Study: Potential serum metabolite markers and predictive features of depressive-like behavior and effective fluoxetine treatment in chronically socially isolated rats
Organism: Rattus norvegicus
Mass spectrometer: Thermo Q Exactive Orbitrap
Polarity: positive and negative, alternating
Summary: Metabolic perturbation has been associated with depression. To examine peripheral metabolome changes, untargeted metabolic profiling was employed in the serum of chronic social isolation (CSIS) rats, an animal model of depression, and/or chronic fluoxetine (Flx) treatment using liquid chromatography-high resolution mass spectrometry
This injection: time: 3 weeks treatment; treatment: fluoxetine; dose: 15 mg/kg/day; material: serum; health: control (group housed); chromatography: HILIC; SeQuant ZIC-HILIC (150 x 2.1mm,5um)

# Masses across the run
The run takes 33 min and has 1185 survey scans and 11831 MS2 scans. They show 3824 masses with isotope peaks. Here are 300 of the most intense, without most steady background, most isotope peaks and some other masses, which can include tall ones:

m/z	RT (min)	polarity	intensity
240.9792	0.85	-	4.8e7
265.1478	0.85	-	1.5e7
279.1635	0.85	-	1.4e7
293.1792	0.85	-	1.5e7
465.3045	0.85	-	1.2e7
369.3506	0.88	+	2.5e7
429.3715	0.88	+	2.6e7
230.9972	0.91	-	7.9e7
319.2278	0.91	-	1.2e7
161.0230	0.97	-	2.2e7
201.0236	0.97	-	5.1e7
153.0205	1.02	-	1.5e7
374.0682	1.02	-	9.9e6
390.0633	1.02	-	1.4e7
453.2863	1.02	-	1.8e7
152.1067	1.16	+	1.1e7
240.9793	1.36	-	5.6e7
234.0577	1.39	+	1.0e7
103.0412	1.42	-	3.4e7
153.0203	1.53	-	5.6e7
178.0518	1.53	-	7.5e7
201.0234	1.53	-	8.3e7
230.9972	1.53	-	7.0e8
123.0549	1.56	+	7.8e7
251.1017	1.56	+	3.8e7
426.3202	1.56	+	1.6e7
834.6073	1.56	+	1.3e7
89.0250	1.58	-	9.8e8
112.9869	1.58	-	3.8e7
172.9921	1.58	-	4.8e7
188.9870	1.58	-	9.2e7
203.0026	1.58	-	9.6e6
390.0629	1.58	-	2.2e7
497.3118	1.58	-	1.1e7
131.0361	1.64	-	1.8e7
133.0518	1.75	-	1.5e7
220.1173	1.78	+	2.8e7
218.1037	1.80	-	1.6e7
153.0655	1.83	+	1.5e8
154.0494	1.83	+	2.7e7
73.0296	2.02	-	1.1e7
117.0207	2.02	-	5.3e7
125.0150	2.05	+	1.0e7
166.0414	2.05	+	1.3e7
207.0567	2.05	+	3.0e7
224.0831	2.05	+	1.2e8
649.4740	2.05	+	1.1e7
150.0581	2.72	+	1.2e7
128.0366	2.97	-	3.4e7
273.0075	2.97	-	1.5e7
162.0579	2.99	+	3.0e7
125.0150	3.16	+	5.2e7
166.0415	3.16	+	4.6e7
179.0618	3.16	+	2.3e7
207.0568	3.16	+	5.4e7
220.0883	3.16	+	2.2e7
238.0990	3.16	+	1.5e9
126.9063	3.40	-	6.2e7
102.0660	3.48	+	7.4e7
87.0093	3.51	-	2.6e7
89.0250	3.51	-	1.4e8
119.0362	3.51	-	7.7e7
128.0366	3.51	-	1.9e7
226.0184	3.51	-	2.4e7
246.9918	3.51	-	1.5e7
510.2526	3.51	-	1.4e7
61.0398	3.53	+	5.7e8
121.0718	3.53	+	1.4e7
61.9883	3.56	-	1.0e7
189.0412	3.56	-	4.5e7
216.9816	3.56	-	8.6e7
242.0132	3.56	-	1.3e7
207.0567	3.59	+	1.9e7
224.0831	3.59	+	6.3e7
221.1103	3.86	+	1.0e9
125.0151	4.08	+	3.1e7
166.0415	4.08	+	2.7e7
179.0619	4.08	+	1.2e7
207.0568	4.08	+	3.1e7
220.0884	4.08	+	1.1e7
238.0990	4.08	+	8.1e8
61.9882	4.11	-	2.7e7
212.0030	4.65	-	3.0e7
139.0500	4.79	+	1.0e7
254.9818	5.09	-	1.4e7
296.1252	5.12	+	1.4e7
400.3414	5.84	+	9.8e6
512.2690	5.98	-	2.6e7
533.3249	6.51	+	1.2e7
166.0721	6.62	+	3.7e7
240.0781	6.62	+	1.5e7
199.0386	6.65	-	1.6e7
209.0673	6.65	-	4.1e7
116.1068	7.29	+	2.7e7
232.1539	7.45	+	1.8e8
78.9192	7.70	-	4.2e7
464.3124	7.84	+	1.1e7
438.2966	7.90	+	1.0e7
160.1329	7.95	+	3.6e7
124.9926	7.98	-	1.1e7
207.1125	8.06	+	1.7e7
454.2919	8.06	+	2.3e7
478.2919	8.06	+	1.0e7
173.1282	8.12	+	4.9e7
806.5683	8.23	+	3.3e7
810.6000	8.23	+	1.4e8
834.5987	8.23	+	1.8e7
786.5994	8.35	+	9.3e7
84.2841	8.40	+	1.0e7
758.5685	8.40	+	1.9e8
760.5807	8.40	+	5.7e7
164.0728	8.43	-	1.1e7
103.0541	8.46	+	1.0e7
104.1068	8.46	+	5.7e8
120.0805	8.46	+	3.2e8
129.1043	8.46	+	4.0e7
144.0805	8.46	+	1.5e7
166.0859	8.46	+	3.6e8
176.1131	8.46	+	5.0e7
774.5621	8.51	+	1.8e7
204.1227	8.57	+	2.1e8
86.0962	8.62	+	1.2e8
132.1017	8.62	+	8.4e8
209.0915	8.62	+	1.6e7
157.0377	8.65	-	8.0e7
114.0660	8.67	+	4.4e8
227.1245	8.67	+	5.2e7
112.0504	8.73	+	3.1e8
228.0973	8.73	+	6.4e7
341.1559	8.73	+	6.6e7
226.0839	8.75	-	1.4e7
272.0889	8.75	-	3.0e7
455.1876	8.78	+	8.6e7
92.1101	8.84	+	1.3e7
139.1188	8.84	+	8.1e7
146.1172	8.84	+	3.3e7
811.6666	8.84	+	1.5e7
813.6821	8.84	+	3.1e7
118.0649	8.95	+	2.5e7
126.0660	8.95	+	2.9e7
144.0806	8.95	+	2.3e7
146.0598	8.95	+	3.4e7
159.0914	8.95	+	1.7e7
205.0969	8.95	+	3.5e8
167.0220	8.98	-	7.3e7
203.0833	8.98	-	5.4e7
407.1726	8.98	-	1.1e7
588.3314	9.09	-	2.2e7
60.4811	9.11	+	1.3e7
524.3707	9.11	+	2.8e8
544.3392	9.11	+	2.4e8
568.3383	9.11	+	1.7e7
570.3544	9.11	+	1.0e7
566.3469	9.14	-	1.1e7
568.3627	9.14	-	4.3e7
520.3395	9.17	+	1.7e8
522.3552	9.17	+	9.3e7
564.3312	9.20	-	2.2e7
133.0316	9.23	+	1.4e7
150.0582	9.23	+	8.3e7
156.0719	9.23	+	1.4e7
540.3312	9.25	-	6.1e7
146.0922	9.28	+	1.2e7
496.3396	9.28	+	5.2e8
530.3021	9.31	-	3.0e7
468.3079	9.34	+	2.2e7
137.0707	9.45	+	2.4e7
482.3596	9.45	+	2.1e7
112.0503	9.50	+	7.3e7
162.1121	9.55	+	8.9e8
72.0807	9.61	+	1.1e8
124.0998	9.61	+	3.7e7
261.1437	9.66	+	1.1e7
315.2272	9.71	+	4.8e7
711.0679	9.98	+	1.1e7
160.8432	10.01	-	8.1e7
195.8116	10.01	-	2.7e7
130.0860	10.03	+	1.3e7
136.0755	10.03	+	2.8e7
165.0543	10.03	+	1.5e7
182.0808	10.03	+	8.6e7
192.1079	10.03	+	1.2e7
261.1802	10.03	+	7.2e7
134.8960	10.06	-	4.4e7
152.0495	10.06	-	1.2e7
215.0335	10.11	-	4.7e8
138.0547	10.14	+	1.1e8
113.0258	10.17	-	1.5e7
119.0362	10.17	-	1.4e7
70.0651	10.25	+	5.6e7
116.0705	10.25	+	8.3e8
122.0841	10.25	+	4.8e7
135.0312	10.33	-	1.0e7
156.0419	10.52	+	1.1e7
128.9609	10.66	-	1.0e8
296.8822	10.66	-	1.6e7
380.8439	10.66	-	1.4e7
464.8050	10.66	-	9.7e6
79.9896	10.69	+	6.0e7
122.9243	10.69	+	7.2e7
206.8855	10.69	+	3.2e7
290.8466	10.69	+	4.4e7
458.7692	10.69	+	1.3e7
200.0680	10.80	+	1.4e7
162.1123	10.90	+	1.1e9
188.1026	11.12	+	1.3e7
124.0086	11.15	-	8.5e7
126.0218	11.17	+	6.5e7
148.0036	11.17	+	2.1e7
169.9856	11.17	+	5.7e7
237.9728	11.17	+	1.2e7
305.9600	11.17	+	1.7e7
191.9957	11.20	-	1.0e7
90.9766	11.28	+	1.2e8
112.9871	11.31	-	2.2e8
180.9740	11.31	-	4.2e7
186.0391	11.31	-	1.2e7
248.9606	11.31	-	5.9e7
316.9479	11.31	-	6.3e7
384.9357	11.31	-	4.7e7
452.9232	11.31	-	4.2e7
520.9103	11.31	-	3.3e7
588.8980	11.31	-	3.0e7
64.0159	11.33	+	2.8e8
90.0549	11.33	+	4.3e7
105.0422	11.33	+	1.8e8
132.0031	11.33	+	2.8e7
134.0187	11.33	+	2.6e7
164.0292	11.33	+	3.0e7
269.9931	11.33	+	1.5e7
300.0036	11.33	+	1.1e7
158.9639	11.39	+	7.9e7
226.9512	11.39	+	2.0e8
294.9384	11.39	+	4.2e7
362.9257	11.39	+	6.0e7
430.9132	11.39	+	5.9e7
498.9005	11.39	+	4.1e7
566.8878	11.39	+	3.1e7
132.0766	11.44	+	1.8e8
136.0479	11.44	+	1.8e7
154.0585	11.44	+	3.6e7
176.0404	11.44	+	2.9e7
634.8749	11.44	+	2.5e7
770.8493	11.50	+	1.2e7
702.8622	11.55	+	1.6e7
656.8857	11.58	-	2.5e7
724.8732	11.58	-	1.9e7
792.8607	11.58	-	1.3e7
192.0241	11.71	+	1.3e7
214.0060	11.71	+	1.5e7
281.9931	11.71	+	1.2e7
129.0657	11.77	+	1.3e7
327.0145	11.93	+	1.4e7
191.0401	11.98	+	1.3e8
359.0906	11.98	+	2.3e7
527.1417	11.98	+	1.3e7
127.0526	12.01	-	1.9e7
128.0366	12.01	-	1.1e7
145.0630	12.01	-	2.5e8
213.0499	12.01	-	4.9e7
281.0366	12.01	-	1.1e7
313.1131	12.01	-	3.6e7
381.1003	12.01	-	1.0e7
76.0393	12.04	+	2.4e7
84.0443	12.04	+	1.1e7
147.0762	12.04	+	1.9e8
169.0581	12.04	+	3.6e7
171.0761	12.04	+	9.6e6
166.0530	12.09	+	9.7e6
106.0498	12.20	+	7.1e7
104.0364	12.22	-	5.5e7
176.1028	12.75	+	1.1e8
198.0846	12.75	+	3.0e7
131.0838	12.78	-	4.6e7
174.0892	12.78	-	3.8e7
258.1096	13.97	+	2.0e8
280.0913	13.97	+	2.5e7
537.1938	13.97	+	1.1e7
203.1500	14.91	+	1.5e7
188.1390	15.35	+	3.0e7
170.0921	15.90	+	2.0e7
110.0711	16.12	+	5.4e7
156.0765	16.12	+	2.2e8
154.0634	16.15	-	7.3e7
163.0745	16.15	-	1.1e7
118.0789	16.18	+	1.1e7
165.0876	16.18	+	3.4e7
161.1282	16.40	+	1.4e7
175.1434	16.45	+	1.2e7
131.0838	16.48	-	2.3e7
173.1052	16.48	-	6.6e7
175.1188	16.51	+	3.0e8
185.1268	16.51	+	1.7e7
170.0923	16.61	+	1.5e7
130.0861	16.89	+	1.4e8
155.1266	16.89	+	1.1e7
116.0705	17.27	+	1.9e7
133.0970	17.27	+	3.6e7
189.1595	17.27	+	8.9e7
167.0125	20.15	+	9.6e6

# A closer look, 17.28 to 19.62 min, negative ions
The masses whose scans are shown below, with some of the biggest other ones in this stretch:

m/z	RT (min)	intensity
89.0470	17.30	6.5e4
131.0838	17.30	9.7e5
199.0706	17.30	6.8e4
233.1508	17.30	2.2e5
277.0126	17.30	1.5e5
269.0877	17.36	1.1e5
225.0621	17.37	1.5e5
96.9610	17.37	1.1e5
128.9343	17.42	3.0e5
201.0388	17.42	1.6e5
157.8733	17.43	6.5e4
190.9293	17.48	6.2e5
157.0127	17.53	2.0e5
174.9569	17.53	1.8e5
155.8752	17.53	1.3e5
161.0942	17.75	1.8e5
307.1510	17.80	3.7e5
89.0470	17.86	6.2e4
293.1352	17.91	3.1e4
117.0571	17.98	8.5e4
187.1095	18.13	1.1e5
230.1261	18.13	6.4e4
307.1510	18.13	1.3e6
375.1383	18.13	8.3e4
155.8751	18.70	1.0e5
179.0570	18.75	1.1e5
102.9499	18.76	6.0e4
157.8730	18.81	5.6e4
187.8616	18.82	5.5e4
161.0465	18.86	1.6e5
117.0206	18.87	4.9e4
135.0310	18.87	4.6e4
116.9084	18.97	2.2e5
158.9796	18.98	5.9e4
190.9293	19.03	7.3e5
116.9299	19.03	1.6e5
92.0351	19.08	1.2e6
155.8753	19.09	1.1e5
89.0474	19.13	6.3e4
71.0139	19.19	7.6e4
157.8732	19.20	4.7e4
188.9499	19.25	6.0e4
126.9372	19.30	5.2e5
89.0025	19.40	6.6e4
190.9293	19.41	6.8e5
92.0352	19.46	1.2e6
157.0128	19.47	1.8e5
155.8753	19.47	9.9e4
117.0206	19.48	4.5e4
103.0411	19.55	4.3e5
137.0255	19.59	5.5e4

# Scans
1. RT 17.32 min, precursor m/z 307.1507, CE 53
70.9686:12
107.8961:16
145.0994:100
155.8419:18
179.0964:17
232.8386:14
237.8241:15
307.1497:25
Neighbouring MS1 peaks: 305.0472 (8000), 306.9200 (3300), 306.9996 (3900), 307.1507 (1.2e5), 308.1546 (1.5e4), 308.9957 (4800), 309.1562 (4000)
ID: Tentatively fructosyl-lysine, NC(CCCCNCC(=O)C(O)C(O)C(O)CO)C(=O)O (C12H24N2O7, [M-H]-). (p = 0.56).
Fragment ions: 307.1497 C12H23N2O7- (precursor); 179.0964 C10H13NO2-•; 145.0994 C6H13N2O2- (loss of C6H10O5)
Chance of each structure for C12H24N2O7 [M-H]-: 56% fructosyl-lysine, NC(CCCCNCC(=O)C(O)C(O)C(O)CO)C(=O)O; 5% NCCCCC(NC1OC(CO)C(O)C(O)C1O)C(=O)O; 39% not listed

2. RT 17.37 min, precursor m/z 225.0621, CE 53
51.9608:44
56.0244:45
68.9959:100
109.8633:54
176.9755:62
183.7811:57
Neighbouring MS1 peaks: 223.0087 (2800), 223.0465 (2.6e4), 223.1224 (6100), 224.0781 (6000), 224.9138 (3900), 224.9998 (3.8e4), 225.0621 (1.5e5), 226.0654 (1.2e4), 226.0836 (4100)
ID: Best ion formula, uncertain: C8H9N4O4-. This ion alone may not settle the call. Much of the strong signal is not assigned to this ion.

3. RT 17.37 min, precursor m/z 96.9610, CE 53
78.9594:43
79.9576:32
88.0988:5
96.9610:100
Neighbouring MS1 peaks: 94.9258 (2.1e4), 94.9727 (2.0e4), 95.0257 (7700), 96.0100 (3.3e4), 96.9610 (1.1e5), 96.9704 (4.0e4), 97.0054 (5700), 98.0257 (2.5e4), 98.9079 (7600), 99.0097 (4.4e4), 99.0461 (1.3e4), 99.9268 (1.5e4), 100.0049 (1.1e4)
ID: Likely inorganic or metal-containing ion. A better scan would help confirm this. (p = 0.78)

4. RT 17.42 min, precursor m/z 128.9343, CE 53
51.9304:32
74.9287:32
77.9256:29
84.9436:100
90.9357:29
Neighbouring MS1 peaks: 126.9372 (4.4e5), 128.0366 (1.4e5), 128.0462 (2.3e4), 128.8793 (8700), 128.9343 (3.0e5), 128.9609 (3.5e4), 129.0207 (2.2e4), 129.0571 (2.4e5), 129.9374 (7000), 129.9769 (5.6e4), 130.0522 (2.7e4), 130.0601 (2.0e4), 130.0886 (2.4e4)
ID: Likely inorganic or metal-containing ion. (p = 0.65) The spectrum may be mixed.

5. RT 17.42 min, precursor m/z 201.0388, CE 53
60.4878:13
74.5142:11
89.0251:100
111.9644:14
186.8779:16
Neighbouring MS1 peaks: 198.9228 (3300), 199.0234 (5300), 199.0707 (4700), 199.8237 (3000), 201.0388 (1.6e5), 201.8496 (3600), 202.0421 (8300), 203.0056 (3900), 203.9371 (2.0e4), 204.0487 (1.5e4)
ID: Best ion formula, uncertain: C7H6N4NaO2-. This ion alone may not settle the call. (p = 0.73)

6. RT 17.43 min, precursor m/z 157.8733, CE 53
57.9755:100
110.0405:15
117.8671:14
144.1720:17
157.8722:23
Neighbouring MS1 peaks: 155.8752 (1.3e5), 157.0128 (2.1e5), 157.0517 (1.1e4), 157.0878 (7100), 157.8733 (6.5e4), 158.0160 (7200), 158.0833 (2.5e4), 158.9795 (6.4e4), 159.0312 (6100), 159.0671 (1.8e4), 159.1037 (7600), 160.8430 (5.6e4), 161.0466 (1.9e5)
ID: Likely inorganic or metal-containing ion. (p = 0.65)

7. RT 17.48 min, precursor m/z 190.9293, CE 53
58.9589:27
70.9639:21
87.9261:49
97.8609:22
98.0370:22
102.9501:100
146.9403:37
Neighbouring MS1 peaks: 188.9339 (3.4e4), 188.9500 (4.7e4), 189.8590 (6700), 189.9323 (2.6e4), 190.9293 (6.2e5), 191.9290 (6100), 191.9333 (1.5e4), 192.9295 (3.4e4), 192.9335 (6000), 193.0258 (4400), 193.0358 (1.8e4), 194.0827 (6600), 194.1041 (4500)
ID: Likely inorganic or metal-containing ion. (p = 0.80)

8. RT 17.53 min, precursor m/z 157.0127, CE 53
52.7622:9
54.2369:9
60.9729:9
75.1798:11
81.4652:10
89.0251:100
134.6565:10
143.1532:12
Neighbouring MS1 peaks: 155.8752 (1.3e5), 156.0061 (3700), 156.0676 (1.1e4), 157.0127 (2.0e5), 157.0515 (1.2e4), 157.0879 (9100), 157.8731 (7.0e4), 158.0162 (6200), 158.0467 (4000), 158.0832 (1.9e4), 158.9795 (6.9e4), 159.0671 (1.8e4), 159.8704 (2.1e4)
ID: Best ion formula, uncertain: C5H2N4NaO-. This ion alone may not settle the call. Much of the strong signal is not assigned to this ion.

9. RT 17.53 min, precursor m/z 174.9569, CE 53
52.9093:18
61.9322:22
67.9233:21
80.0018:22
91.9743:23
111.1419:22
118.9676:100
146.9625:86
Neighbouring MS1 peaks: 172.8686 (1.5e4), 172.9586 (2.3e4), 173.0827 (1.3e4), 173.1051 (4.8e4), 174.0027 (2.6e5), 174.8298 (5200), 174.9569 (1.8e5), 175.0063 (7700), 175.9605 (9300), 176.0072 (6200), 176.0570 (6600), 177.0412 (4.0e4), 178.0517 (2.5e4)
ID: Likely inorganic or metal-containing ion. (p = 0.65)

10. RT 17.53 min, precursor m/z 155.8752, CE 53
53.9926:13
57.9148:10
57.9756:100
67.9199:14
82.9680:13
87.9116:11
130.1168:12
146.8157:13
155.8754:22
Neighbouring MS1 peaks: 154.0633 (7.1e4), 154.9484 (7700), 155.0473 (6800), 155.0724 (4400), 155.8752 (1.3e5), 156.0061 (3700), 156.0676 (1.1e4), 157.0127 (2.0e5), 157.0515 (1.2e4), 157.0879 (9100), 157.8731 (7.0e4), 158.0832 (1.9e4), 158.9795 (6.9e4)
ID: Likely inorganic or metal-containing ion. (p = 0.65)

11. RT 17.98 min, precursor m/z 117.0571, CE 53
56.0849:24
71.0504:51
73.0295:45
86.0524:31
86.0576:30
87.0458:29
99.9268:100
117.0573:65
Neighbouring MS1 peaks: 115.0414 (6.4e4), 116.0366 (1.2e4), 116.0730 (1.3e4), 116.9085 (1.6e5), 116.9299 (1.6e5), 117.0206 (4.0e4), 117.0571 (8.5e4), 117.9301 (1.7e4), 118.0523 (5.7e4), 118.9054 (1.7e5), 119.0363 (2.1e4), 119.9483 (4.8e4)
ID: Formula: undetermined. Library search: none. The spectrum may be mixed.

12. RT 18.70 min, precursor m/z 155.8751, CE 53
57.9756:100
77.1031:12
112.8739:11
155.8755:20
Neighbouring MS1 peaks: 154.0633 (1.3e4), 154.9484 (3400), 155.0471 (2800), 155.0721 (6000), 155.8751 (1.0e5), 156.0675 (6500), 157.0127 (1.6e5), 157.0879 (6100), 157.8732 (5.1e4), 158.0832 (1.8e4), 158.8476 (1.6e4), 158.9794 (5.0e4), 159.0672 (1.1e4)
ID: Likely inorganic or metal-containing ion. A better scan would help confirm this. (p = 0.78)

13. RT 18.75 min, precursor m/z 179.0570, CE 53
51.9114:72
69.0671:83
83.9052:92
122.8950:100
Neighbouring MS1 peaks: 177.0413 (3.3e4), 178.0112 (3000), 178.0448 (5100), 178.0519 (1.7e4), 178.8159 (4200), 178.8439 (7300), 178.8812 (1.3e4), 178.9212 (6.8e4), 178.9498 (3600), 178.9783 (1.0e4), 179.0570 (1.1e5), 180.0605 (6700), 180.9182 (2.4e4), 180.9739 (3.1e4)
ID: Best ion formula, uncertain: C7H7N4O2-. A better scan would help confirm this. Much of the strong signal is not assigned to this ion.

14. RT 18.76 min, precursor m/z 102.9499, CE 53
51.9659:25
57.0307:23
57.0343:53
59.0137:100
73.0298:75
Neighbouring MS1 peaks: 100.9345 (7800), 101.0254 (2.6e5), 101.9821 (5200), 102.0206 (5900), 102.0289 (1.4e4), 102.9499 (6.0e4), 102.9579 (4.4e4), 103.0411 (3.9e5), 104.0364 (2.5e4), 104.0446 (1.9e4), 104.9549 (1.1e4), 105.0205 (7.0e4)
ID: Formula: undetermined. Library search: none. The spectrum may be mixed.

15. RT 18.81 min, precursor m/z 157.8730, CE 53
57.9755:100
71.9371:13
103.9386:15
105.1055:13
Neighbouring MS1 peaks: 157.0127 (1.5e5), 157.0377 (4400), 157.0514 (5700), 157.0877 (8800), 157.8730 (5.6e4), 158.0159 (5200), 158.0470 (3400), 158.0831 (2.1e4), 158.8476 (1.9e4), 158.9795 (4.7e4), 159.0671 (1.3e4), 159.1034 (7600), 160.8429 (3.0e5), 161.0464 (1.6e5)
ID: Likely inorganic or metal-containing ion. (p = 0.65)

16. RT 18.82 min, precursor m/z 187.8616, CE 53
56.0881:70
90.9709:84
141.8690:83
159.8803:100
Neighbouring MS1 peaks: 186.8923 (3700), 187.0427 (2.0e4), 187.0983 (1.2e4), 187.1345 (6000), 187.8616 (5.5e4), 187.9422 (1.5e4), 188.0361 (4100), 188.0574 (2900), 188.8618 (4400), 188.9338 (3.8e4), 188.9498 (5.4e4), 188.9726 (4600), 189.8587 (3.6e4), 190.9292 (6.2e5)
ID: Likely inorganic or metal-containing ion. (p = 0.65)

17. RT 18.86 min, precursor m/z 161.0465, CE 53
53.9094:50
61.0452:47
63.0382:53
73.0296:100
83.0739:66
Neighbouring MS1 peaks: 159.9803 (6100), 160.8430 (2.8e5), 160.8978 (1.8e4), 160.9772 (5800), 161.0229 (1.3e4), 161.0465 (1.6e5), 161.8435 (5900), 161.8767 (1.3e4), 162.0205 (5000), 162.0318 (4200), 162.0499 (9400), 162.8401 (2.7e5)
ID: Best ion formula, uncertain: C7H5N4O-. This ion alone may not settle the call. The spectrum may be mixed.

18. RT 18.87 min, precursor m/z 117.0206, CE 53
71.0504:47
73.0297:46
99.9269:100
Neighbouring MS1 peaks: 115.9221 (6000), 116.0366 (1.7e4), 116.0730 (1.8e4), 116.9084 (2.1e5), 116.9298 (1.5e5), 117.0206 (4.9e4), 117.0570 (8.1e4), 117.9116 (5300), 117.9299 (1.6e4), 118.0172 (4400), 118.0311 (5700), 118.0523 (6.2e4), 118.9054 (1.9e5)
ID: Best ion formula, uncertain: C5HN4-. This ion alone may not settle the call. The spectrum may be mixed.

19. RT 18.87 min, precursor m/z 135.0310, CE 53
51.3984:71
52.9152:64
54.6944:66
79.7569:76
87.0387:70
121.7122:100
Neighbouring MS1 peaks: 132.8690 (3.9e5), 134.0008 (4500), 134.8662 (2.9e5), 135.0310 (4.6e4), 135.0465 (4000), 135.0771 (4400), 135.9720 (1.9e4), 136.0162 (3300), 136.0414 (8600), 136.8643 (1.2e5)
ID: Best ion formula, uncertain: C5H3N4O-. A better scan would help confirm this. The spectrum may be mixed.

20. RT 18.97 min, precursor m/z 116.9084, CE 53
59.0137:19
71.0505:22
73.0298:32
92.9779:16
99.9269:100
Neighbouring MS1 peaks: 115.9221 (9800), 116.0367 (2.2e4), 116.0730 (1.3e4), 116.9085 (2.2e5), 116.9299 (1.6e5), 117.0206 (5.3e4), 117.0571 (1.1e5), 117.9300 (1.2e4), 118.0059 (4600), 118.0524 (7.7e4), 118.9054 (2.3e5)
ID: Formula: undetermined. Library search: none. The spectrum may be mixed.

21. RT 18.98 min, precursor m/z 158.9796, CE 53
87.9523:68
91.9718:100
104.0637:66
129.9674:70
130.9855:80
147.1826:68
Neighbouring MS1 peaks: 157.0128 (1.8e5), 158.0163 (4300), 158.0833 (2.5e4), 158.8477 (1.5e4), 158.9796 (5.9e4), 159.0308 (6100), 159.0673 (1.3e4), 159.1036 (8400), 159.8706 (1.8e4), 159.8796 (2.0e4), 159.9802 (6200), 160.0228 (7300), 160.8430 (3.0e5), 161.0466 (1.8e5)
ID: Likely inorganic or metal-containing ion. (p = 0.65)

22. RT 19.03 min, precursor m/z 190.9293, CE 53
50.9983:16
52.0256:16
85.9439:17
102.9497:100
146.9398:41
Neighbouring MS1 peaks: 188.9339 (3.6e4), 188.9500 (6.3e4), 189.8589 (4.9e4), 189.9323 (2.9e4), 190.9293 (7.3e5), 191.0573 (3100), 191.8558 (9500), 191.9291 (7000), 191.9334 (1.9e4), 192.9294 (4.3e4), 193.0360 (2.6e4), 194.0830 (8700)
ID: Likely inorganic or metal-containing ion. (p = 0.65)

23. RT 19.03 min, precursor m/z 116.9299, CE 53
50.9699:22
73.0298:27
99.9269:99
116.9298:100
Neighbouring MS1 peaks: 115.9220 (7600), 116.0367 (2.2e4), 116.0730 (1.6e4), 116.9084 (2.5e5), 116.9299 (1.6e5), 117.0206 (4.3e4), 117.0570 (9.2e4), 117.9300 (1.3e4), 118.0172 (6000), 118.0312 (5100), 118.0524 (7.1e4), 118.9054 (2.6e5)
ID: Likely inorganic or metal-containing ion. (p = 0.80) The spectrum may be mixed.

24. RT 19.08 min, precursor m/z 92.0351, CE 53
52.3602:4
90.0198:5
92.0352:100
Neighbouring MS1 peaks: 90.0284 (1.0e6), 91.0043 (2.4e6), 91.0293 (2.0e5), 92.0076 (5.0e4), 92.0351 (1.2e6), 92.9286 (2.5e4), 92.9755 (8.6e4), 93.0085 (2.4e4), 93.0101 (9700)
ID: Best ion formula, uncertain: C2H6NO3-. A better scan would help confirm this.

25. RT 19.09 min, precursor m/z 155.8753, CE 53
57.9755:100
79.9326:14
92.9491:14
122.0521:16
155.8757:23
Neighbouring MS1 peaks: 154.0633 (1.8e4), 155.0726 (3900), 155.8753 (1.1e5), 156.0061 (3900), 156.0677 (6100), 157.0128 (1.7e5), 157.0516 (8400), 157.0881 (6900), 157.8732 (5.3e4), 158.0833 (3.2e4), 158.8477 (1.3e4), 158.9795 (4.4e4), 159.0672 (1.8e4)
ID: Likely inorganic or metal-containing ion. (p = 0.65)

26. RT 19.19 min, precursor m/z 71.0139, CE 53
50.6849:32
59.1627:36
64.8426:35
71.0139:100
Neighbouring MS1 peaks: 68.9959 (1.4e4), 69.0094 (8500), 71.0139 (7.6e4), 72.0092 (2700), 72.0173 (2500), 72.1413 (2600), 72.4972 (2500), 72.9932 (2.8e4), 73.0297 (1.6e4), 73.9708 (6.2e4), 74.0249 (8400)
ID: Best ion formula, uncertain: C3H3O2-. This ion alone may not settle the call. Much of the strong signal is not assigned to this ion.

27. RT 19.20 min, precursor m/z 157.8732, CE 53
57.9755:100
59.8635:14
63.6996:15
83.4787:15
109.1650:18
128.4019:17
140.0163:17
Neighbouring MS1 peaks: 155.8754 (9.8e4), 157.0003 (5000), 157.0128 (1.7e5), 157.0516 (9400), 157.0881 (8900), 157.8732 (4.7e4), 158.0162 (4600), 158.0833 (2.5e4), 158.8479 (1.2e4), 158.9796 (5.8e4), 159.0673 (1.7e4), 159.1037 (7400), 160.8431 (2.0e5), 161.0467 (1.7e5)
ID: Likely inorganic or metal-containing ion. A better scan would help confirm this. (p = 0.78)

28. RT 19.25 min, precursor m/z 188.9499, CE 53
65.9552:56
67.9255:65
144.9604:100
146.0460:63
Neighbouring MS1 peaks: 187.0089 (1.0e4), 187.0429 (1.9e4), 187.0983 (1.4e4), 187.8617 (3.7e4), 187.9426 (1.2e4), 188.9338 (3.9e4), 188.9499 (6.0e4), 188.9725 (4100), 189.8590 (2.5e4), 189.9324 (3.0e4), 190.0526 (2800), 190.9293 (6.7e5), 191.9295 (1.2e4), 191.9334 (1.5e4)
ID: Likely inorganic or metal-containing ion. (p = 0.65)

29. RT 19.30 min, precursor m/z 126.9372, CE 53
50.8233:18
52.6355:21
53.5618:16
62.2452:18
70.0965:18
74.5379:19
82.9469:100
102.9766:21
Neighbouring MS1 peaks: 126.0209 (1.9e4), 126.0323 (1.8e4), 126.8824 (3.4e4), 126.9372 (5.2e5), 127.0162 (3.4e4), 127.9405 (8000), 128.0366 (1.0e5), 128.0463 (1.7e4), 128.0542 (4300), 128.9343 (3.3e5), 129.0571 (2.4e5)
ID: Likely inorganic or metal-containing ion. A better scan would help confirm this. (p = 0.78)

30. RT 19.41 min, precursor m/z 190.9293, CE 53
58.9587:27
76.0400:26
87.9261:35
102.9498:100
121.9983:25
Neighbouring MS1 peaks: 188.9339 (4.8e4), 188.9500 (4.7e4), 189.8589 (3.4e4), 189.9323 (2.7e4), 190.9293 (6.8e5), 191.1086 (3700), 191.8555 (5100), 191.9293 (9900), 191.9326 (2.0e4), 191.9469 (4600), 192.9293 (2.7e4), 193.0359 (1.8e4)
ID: Likely inorganic or metal-containing ion. (p = 0.65)

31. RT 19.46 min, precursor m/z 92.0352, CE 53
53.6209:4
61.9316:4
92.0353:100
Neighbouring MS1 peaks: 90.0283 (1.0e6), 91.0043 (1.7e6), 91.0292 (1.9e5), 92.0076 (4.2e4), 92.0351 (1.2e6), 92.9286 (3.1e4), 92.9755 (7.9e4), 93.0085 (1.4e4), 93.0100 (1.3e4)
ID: Ion formula C2H6NO3-; adduct and structure open. A better scan would help confirm this.

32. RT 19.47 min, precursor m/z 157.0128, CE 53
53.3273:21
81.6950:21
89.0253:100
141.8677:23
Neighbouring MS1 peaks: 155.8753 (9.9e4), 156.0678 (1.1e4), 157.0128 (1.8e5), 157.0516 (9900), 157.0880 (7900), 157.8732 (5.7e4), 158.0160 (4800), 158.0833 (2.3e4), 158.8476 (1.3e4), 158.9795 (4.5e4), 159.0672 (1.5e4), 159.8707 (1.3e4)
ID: Best ion formula, uncertain: C5H2N4NaO-. This ion alone may not settle the call. Much of the strong signal is not assigned to this ion.

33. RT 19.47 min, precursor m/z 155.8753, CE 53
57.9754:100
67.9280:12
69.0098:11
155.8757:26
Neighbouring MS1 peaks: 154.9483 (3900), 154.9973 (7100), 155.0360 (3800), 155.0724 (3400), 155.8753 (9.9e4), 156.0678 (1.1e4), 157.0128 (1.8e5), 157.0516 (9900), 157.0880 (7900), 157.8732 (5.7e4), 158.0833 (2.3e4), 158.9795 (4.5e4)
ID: Likely inorganic or metal-containing ion. A better scan would help confirm this. (p = 0.78)

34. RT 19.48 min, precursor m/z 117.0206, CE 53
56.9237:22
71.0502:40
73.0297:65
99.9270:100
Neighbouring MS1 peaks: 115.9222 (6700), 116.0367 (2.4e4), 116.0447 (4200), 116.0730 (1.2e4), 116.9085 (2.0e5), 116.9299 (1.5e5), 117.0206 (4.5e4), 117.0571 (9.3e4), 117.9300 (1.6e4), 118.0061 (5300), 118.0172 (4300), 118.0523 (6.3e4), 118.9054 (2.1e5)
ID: Best ion formula, uncertain: C5HN4-. This ion alone may not settle the call. The spectrum may be mixed.

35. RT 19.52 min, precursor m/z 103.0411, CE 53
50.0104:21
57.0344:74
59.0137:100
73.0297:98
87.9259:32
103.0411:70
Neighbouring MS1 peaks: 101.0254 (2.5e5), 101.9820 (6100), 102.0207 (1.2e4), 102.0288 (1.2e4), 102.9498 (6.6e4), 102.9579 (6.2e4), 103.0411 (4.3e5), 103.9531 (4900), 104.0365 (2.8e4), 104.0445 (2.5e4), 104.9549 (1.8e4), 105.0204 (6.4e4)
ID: Formula: undetermined. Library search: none.

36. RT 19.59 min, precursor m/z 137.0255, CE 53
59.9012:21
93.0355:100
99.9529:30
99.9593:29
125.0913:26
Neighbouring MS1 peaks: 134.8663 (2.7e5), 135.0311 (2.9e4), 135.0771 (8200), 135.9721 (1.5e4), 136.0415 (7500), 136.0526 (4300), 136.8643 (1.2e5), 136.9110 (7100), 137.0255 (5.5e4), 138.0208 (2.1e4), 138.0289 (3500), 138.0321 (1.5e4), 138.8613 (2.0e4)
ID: Losses from the precursor: CO2 to 93.0355. Formula: undetermined. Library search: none. The spectrum may be mixed.

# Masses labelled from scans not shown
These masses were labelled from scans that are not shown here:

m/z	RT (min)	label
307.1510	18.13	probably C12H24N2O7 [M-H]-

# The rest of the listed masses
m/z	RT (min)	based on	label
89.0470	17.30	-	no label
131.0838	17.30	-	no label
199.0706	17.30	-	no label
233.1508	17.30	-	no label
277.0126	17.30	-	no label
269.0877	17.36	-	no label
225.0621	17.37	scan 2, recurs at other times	tentatively C8H9N4O4- (the spectrum may be mixed) (perhaps background, or a peak's tail)
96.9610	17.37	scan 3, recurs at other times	probably an inorganic or metal-containing ion (perhaps background, or a peak's tail)
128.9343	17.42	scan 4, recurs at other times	probably an inorganic or metal-containing ion (perhaps background, or a peak's tail)
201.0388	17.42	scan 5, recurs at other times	tentatively C7H6N4NaO2- (perhaps background, or a peak's tail)
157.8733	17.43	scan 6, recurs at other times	probably an inorganic or metal-containing ion (perhaps background, or a peak's tail)
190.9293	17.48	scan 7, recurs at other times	probably an inorganic or metal-containing ion (perhaps background, or a peak's tail)
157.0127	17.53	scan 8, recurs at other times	tentatively C5H2N4NaO- (the spectrum may be mixed) (perhaps background, or a peak's tail)
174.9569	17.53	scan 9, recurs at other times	probably an inorganic or metal-containing ion (perhaps background, or a peak's tail)
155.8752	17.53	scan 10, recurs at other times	probably an inorganic or metal-containing ion (perhaps background, or a peak's tail)
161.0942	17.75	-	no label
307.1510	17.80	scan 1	tentatively fructosyl-lysine, C12H24N2O7 [M-H]-
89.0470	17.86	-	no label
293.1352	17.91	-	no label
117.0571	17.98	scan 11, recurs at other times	no label (perhaps background, or a peak's tail)
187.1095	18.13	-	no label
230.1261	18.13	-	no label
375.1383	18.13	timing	probably [M-H+HCOONa]- of the molecule that gives 307.1510 (C12H24N2O7)
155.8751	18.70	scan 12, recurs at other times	probably an inorganic or metal-containing ion (perhaps background, or a peak's tail)
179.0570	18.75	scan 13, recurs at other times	tentatively C7H7N4O2- (the spectrum may be mixed) (perhaps background, or a peak's tail)
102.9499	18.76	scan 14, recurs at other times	no label (perhaps background, or a peak's tail)
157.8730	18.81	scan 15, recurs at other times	probably an inorganic or metal-containing ion (perhaps background, or a peak's tail)
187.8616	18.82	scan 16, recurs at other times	probably an inorganic or metal-containing ion (perhaps background, or a peak's tail)
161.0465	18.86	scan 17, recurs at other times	tentatively C7H5N4O- (the spectrum may be mixed) (perhaps background, or a peak's tail)
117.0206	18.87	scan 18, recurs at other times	tentatively C5HN4- (the spectrum may be mixed) (perhaps background, or a peak's tail)
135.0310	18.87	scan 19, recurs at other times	tentatively C5H3N4O- (the spectrum may be mixed) (perhaps background, or a peak's tail)
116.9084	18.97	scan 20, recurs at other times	no label (perhaps background, or a peak's tail)
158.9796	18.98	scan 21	probably an inorganic or metal-containing ion
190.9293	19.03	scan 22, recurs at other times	probably an inorganic or metal-containing ion (perhaps background, or a peak's tail)
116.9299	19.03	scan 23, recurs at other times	probably an inorganic or metal-containing ion (perhaps background, or a peak's tail)
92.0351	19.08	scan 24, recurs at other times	tentatively C2H6NO3- (perhaps background, or a peak's tail)
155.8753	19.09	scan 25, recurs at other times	probably an inorganic or metal-containing ion (perhaps background, or a peak's tail)
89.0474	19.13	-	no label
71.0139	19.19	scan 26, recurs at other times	tentatively C3H3O2- (the spectrum may be mixed) (perhaps background, or a peak's tail)
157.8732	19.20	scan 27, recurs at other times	probably an inorganic or metal-containing ion (perhaps background, or a peak's tail)
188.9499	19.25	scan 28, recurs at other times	probably an inorganic or metal-containing ion (perhaps background, or a peak's tail)
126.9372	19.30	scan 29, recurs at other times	probably an inorganic or metal-containing ion (perhaps background, or a peak's tail)
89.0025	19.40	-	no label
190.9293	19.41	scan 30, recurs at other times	probably an inorganic or metal-containing ion (perhaps background, or a peak's tail)
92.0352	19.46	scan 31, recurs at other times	probably C2H6NO3- (perhaps background, or a peak's tail)
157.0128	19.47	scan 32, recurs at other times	tentatively C5H2N4NaO- (the spectrum may be mixed) (perhaps background, or a peak's tail)
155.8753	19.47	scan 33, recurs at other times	probably an inorganic or metal-containing ion (perhaps background, or a peak's tail)
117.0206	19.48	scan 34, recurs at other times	tentatively C5HN4- (the spectrum may be mixed) (perhaps background, or a peak's tail)
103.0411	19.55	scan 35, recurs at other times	no label (perhaps background, or a peak's tail)
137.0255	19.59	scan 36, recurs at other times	no label (perhaps background, or a peak's tail)

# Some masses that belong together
- At 18.13 min, 2 masses probably come from one molecule, C12H24N2O7: 307.1510 [M-H]- and 375.1383 [M-H+HCOONa]-.